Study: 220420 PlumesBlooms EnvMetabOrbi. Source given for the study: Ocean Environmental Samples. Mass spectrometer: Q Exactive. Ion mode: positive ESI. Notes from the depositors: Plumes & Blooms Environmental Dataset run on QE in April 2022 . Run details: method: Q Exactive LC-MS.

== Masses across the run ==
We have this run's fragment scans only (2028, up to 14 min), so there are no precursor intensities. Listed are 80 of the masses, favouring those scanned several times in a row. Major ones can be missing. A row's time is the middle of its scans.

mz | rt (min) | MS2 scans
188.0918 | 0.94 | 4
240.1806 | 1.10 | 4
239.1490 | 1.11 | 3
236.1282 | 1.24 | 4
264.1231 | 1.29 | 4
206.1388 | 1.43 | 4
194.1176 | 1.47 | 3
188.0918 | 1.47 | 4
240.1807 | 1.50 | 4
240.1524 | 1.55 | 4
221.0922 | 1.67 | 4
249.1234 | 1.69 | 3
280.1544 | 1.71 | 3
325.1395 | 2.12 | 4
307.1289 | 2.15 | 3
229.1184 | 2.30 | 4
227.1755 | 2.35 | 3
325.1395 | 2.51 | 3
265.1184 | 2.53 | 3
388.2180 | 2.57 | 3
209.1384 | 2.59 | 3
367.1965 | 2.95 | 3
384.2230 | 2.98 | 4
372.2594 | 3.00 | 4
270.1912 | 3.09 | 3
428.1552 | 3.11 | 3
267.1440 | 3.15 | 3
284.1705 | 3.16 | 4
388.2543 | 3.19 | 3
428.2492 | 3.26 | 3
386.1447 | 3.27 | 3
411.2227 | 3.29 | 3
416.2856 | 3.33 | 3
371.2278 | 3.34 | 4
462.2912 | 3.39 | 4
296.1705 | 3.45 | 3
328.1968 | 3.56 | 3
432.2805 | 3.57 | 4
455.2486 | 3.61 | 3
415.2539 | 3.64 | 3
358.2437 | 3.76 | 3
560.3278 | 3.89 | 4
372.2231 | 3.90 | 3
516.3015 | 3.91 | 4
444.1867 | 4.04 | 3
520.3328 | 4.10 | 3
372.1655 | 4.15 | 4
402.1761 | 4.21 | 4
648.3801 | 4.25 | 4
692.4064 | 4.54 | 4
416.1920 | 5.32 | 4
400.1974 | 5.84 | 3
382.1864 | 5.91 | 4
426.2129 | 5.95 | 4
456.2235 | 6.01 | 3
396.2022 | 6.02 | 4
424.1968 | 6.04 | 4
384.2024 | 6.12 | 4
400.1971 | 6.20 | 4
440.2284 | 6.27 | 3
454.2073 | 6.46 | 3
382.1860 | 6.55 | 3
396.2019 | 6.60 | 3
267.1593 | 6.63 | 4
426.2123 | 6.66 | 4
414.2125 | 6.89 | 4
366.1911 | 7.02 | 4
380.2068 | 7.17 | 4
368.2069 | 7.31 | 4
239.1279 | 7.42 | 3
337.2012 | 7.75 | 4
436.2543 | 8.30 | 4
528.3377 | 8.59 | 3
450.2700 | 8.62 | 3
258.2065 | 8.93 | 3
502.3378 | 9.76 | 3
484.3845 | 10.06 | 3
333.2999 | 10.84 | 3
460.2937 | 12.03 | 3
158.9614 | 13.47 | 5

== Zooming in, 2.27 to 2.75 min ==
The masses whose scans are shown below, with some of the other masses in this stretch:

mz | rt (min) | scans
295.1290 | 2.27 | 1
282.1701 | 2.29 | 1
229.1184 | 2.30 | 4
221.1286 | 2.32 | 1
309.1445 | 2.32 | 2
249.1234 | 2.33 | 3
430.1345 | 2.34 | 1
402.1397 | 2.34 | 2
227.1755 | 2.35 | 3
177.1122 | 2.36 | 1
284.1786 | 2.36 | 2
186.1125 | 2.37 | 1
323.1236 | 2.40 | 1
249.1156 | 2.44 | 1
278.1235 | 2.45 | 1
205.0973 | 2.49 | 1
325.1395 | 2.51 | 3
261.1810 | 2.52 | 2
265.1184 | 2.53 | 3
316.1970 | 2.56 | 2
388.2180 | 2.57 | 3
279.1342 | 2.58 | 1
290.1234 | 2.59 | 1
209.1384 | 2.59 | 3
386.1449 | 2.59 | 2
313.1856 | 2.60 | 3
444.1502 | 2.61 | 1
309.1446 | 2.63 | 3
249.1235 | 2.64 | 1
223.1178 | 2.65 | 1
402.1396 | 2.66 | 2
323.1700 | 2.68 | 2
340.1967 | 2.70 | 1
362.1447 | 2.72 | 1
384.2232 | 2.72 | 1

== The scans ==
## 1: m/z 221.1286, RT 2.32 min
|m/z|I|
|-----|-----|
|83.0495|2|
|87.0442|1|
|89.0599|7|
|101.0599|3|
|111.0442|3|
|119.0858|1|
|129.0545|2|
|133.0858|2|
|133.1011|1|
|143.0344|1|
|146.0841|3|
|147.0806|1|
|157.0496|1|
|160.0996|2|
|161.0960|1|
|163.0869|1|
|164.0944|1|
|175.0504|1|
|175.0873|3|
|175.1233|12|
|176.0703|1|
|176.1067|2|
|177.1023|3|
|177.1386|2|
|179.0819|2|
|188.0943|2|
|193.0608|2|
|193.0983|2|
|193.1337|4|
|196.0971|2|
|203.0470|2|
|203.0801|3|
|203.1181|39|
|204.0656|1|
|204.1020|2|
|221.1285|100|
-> Composition C12H17N2O2+; not identified further. (p = 0.98).
Annotated peaks:
83.0495 C5H7O+
101.0599 C5H9O2+
111.0442 C6H7O2+
175.0873 C10H11N2O+ loss of C2H6O
175.1233 C11H15N2+ loss of CH2O2
176.1067 C11H14NO+ loss of CH3NO
177.1023 C10H13N2O+ loss of C2H4O
177.1386 C11H17N2+ loss of CO2
179.0819 C9H11N2O2+ loss of C3H6
193.0983 C10H13N2O2+ loss of C2H4
193.1337 C11H17N2O+ loss of CO
203.1181 C12H15N2O+ loss of H2O
221.1285 C12H17N2O2+ precursor

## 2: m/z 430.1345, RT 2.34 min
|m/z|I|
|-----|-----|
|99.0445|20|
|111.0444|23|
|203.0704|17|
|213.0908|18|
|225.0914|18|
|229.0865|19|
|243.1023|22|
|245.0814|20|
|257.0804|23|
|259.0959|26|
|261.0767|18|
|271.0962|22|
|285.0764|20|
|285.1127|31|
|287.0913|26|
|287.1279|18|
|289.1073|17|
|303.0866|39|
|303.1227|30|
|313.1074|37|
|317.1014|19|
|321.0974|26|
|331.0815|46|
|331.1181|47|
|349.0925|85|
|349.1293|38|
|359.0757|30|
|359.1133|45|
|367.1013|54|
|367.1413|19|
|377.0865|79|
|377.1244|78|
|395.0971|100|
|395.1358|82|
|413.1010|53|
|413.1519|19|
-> Likely formula C18H20O11 ([M+NH4]+, ion C18H24NO11+). (p = 0.96).
Annotated peaks:
99.0445 C5H7O2+
111.0444 C6H7O2+
203.0704 C12H11O3+
213.0908 C14H13O2+
225.0914 C15H13O2+
229.0865 C14H13O3+
243.1023 C15H15O3+
245.0814 C14H13O4+
257.0804 C15H13O4+
259.0959 C15H15O4+
261.0767 C14H13O5+
271.0962 C16H15O4+
285.0764 C16H13O5+
285.1127 C17H17O4+
287.0913 C16H15O5+
287.1279 C17H19O4+
289.1073 C16H17O5+
303.0866 C16H15O6+
303.1227 C17H19O5+
317.1014 C17H17O6+
321.0974 C16H17O7+
331.0815 C17H15O7+
349.0925 C17H17O8+
359.0757 C18H15O8+
377.0865 C18H17O9+ loss of 2 H2O + NH3
395.0971 C18H19O10+ loss of H2O + NH3

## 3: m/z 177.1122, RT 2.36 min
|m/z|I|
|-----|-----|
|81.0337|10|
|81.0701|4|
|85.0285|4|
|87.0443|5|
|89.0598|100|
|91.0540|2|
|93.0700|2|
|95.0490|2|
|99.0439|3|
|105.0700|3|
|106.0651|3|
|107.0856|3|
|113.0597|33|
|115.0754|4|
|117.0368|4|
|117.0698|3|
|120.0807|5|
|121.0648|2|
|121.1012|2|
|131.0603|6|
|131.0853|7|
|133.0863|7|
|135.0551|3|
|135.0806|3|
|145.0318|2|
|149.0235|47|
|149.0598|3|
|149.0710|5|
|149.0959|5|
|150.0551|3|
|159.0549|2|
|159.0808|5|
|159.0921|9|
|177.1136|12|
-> Composition C8H17O4+; not identified further. (p = 0.97).
Annotated peaks:
81.0337 C5H5O+
85.0285 C4H5O2+
87.0443 C4H7O2+ loss of C4H10O2
89.0598 C4H9O2+ loss of C4H8O2
113.0597 C6H9O2+
115.0754 C6H11O2+ loss of C2H6O2
133.0863 C6H13O3+ loss of C2H4O
177.1136 C8H17O4+ precursor

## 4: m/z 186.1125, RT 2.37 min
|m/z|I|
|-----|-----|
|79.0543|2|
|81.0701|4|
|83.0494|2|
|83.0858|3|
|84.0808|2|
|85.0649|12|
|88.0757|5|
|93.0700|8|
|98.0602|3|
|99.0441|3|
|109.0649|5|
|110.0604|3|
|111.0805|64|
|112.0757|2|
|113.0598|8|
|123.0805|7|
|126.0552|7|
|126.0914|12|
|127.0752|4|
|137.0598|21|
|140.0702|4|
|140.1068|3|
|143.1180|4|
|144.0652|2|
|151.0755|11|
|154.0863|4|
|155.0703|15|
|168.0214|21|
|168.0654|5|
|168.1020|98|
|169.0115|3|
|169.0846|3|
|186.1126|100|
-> Composition C9H16NO3+; not identified further. (p = 1.00).
Annotated peaks:
85.0649 C5H9O+
88.0757 C4H10NO+ loss of C5H6O2
93.0700 C7H9+ loss of C2H7NO3
109.0649 C7H9O+ loss of C2H7NO2
111.0805 C7H11O+ loss of C2H5NO2
113.0598 C6H9O2+ loss of C3H7NO
123.0805 C8H11O+ loss of CH5NO2
126.0552 C6H8NO2+ loss of C3H8O
126.0914 C7H12NO+ loss of C2H4O2
127.0752 C7H11O2+ loss of C2H5NO
137.0598 C8H9O2+
140.0702 C7H10NO2+ loss of C2H6O
151.0755 C9H11O2+ loss of H2O + NH3
154.0863 C8H12NO2+ loss of CH4O
155.0703 C8H11O3+ loss of CH5N
168.1020 C9H14NO2+ loss of H2O
186.1126 C9H16NO3+ precursor

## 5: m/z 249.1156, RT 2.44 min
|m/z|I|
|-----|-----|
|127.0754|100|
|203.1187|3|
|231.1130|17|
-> Small ions: 127.0754 C7H11O2+. Ranked ion formulas (unconfirmed): C11H21O4S+, score 0.11.

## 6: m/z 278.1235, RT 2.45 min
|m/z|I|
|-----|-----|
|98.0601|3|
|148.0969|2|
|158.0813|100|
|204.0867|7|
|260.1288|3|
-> Likely formula C11H19NO7 ([M+H]+, ion C11H20NO7+). (p = 0.97).
Annotated peaks:
158.0813 C7H12NO3+
204.0867 C8H14NO5+ loss of C3H6O2

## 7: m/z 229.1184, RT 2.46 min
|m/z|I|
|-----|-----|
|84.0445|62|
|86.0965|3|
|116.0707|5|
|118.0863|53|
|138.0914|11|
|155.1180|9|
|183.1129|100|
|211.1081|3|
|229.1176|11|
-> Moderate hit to Pyroglutamylvaline, C1(C(=O)NC(C(=O)O)C(C)C)CCC(=O)N1; C10H16N2O4 as [M+H]+. The formula is firmer than the structure.
Annotated peaks:
84.0445 C4H6NO+
86.0965 C5H12N+
116.0707 C5H10NO2+
118.0863 C5H12NO2+
138.0914 C8H12NO+ loss of C2H5NO3
155.1180 C8H15N2O+ loss of C2H2O3
183.1129 C9H15N2O2+ loss of CH2O2
211.1081 C10H15N2O3+ loss of H2O
229.1176 C10H17N2O4+ precursor

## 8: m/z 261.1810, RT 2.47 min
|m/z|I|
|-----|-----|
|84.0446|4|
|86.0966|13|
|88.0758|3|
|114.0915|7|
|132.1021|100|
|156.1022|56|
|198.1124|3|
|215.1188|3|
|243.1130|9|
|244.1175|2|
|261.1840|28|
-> Composition C12H25N2O4+; not identified further. (p = 0.99).
Annotated peaks:
84.0446 C4H6NO+
86.0966 C5H12N+
114.0915 C6H12NO+
132.1021 C6H14NO2+
156.1022 C8H14NO2+
261.1840 C12H25N2O4+ precursor

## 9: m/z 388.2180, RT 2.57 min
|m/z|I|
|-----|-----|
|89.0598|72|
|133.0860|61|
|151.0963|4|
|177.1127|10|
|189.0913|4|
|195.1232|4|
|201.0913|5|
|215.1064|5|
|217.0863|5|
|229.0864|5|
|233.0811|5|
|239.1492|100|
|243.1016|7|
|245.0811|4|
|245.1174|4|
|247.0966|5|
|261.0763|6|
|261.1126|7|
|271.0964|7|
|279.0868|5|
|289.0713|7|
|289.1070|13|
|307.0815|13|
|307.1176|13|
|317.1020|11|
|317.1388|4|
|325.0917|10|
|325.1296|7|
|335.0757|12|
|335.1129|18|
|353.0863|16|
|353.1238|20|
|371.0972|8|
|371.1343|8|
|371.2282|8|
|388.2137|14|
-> Likely formula C15H30O10 ([M+NH4]+, ion C15H34NO10+). (p = 0.95).
Annotated peaks:
89.0598 C4H9O2+
133.0860 C6H13O3+
151.0963 C6H15O4+
177.1127 C8H17O4+
189.0913 C12H13O2+
195.1232 C8H19O5+
201.0913 C13H13O2+
239.1492 C10H23O6+
388.2137 C15H34NO10+ precursor

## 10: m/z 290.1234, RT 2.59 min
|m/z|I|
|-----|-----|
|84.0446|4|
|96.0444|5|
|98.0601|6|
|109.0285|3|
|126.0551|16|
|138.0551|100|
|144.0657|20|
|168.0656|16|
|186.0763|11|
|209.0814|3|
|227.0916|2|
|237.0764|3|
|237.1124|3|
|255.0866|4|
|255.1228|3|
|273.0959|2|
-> Composition C12H20NO7+; not identified further. (p = 1.00).
Annotated peaks:
96.0444 C5H6NO+
98.0601 C5H8NO+
126.0551 C6H8NO2+
138.0551 C7H8NO2+
144.0657 C6H10NO3+
168.0656 C8H10NO3+
186.0763 C8H12NO4+
255.0866 C12H15O6+ loss of H2O + NH3

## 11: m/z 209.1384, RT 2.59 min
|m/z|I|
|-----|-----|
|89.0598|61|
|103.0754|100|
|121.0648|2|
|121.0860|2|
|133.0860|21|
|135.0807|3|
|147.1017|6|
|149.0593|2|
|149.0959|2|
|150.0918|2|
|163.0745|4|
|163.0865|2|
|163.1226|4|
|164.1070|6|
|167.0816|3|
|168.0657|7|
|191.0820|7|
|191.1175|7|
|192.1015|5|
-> Likely formula C9H20O5 ([M+H]+, ion C9H21O5+). (p = 0.99).
Annotated peaks:
89.0598 C4H9O2+
103.0754 C5H11O2+
133.0860 C6H13O3+ loss of C3H8O2
147.1017 C7H15O3+ loss of C2H6O2
Possible structures for C9H20O5 [M+H]+ (probability):
COCCOCCOCCOCCO: 44%
something else: 56%

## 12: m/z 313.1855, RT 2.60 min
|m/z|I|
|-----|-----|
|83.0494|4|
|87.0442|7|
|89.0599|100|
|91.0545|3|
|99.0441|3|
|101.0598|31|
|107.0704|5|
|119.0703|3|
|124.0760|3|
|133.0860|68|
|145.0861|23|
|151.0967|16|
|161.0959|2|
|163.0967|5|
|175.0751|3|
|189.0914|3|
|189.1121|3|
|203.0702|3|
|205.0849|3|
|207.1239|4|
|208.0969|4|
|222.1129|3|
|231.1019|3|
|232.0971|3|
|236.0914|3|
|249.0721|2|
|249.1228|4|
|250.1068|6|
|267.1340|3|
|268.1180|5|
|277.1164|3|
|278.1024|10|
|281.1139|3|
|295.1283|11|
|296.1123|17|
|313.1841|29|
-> Likely formula C13H28O8 ([M+H]+, ion C13H29O8+). (p = 0.97). Class: Glycerolipids.
Annotated peaks:
87.0442 C4H7O2+
89.0599 C4H9O2+
101.0598 C5H9O2+
107.0704 C4H11O3+
133.0860 C6H13O3+
145.0861 C7H13O3+
151.0967 C6H15O4+
163.0967 C7H15O4+
207.1239 C9H19O5+
313.1841 C13H29O8+ precursor

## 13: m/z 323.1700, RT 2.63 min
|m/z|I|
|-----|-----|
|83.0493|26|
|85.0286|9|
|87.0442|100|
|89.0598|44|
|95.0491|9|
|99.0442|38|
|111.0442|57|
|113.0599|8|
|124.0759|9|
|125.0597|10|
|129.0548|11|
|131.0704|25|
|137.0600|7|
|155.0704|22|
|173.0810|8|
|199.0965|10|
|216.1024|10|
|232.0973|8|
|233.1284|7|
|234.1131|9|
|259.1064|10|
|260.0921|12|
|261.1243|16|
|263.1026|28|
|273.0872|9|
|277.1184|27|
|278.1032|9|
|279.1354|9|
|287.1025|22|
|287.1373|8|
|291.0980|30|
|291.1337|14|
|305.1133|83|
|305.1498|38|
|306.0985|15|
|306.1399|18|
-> Small ions: 173.0810 C8H13O4+, 131.0704 C6H11O3+, 129.0548 C6H9O3+, 124.0759 C7H10NO+, 113.0599 C6H9O2+, 111.0442 C6H7O2+, 99.0442 C5H7O2+, 95.0491 C6H7O+, 89.0598 C4H9O2+, 87.0442 C4H7O2+, 85.0286 C4H5O2+, 83.0493 C5H7O+. Possible markers: 89.0598 (polyethylene glycol unit).

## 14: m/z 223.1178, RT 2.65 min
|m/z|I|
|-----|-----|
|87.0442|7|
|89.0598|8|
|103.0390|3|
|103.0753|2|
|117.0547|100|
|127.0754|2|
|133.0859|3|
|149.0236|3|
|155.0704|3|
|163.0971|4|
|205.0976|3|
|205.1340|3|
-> Likely formula C9H18O6 ([M+H]+, ion C9H19O6+). (p = 0.99).
Annotated peaks:
87.0442 C4H7O2+
89.0598 C4H9O2+
117.0547 C5H9O3+
Possible structures for C9H18O6 [M+H]+ (probability):
methyl 2-[2-[2-(2-hydroxyethoxy)ethoxy]ethoxy]acetate, COC(=O)COCCOCCOCCO: 22%
2-[2-(2-hydroxyethoxy)ethoxy]ethyl 2-methoxyacetate, COCC(=O)OCCOCCOCCO: 12%
something else: 66%

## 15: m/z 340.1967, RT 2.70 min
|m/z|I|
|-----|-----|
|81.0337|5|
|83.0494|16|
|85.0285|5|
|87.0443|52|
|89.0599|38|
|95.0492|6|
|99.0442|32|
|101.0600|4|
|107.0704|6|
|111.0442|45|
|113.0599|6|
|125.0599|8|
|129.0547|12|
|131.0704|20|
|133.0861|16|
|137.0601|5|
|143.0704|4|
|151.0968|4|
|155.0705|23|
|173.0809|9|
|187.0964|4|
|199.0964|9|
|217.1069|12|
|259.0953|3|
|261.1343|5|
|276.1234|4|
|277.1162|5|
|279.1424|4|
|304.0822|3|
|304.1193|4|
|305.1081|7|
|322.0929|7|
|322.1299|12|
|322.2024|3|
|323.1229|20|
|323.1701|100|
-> Likely formula C14H26O8 ([M+NH4]+, ion C14H30NO8+). (p = 0.76).
Annotated peaks:
81.0337 C5H5O+
83.0494 C5H7O+
85.0285 C4H5O2+
87.0443 C4H7O2+
89.0599 C4H9O2+
95.0492 C6H7O+
99.0442 C5H7O2+
101.0600 C5H9O2+
107.0704 C4H11O3+
111.0442 C6H7O2+
113.0599 C6H9O2+
125.0599 C7H9O2+
129.0547 C6H9O3+
131.0704 C6H11O3+
133.0861 C6H13O3+
137.0601 C8H9O2+
143.0704 C7H11O3+
151.0968 C6H15O4+
155.0705 C8H11O3+
173.0809 C8H13O4+
187.0964 C9H15O4+
261.1343 C12H21O6+
323.1701 C14H27O8+ loss of NH3

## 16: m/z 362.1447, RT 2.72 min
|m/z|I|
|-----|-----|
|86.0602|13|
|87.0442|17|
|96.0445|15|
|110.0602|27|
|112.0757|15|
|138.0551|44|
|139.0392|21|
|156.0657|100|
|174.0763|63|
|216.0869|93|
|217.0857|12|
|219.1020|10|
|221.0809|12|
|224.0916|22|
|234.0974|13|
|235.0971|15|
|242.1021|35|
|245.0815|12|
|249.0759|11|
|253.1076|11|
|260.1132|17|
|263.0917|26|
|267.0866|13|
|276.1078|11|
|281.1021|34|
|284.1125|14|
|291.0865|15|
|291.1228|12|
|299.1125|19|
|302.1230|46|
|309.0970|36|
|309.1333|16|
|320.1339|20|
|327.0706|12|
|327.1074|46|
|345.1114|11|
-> Composition C15H24NO9+; not identified further. (p = 0.97).
Annotated peaks:
86.0602 C4H8NO+
87.0442 C4H7O2+
96.0445 C5H6NO+
110.0602 C6H8NO+
112.0757 C6H10NO+
138.0551 C7H8NO2+
139.0392 C7H7O3+
156.0657 C7H10NO3+
174.0763 C7H12NO4+
216.0869 C9H14NO5+
217.0857 C13H13O3+
219.1020 C13H15O3+
221.0809 C12H13O4+
224.0916 C11H14NO4+
234.0974 C9H16NO6+
235.0971 C13H15O4+
242.1021 C11H16NO5+
245.0815 C14H13O4+
249.0759 C13H13O5+
253.1076 C13H17O5+
260.1132 C11H18NO6+
263.0917 C14H15O5+
267.0866 C13H15O6+
276.1078 C11H18NO7+ loss of C4H6O2
281.1021 C14H17O6+
284.1125 C13H18NO6+ loss of C2H6O3
291.0865 C15H15O6+
299.1125 C14H19O7+ loss of CH5NO2
302.1230 C13H20NO7+ loss of C2H4O2
309.0970 C15H17O7+ loss of 2 H2O + NH3
320.1339 C13H22NO8+ loss of C2H2O
327.1074 C15H19O8+ loss of H2O + NH3

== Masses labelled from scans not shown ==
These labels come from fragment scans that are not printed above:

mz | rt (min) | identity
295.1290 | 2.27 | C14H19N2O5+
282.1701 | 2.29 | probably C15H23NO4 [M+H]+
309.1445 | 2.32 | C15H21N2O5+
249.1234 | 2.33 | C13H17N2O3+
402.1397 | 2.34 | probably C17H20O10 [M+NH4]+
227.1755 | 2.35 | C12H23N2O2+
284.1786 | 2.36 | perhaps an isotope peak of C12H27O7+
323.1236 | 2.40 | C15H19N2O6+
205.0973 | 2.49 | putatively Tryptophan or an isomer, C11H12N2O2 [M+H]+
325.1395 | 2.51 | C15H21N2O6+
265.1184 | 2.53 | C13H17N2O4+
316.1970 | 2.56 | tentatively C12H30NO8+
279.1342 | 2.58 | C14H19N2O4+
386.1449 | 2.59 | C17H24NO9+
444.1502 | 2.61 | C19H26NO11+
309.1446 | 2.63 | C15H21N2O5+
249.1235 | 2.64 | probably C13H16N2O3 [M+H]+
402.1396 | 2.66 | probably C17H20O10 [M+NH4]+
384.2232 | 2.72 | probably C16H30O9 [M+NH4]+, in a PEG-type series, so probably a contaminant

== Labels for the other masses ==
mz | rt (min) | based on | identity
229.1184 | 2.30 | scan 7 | tentatively Pyroglutamylvaline or an isomer, C10H16N2O4 [M+H]+
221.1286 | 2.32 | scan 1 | C12H17N2O2+
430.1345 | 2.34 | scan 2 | probably C18H20O11 [M+NH4]+
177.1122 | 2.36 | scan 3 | C8H17O4+
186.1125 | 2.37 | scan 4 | C9H16NO3+
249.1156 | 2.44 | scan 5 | unknown
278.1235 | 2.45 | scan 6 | probably C11H19NO7 [M+H]+
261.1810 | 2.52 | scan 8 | C12H25N2O4+
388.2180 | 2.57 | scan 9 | probably C15H30O10 [M+NH4]+
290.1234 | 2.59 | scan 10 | C12H20NO7+
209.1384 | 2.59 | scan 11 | probably C9H20O5 [M+H]+
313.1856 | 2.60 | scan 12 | probably C13H28O8 [M+H]+
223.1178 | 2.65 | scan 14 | probably C9H18O6 [M+H]+
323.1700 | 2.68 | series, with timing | probably [M+H]+ of the molecule that gives 340.1967 (C14H26O8), in a PEG-type series, so probably a contaminant
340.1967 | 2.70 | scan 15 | probably C14H26O8 [M+NH4]+, in a PEG-type series, so probably a contaminant
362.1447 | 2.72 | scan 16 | C15H24NO9+

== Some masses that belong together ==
- At 2.70 min, 2 masses probably come from one molecule, C14H26O8, in a PEG-type series, so probably a contaminant: 340.1967 [M+NH4]+ and 323.1700 [M+H]+.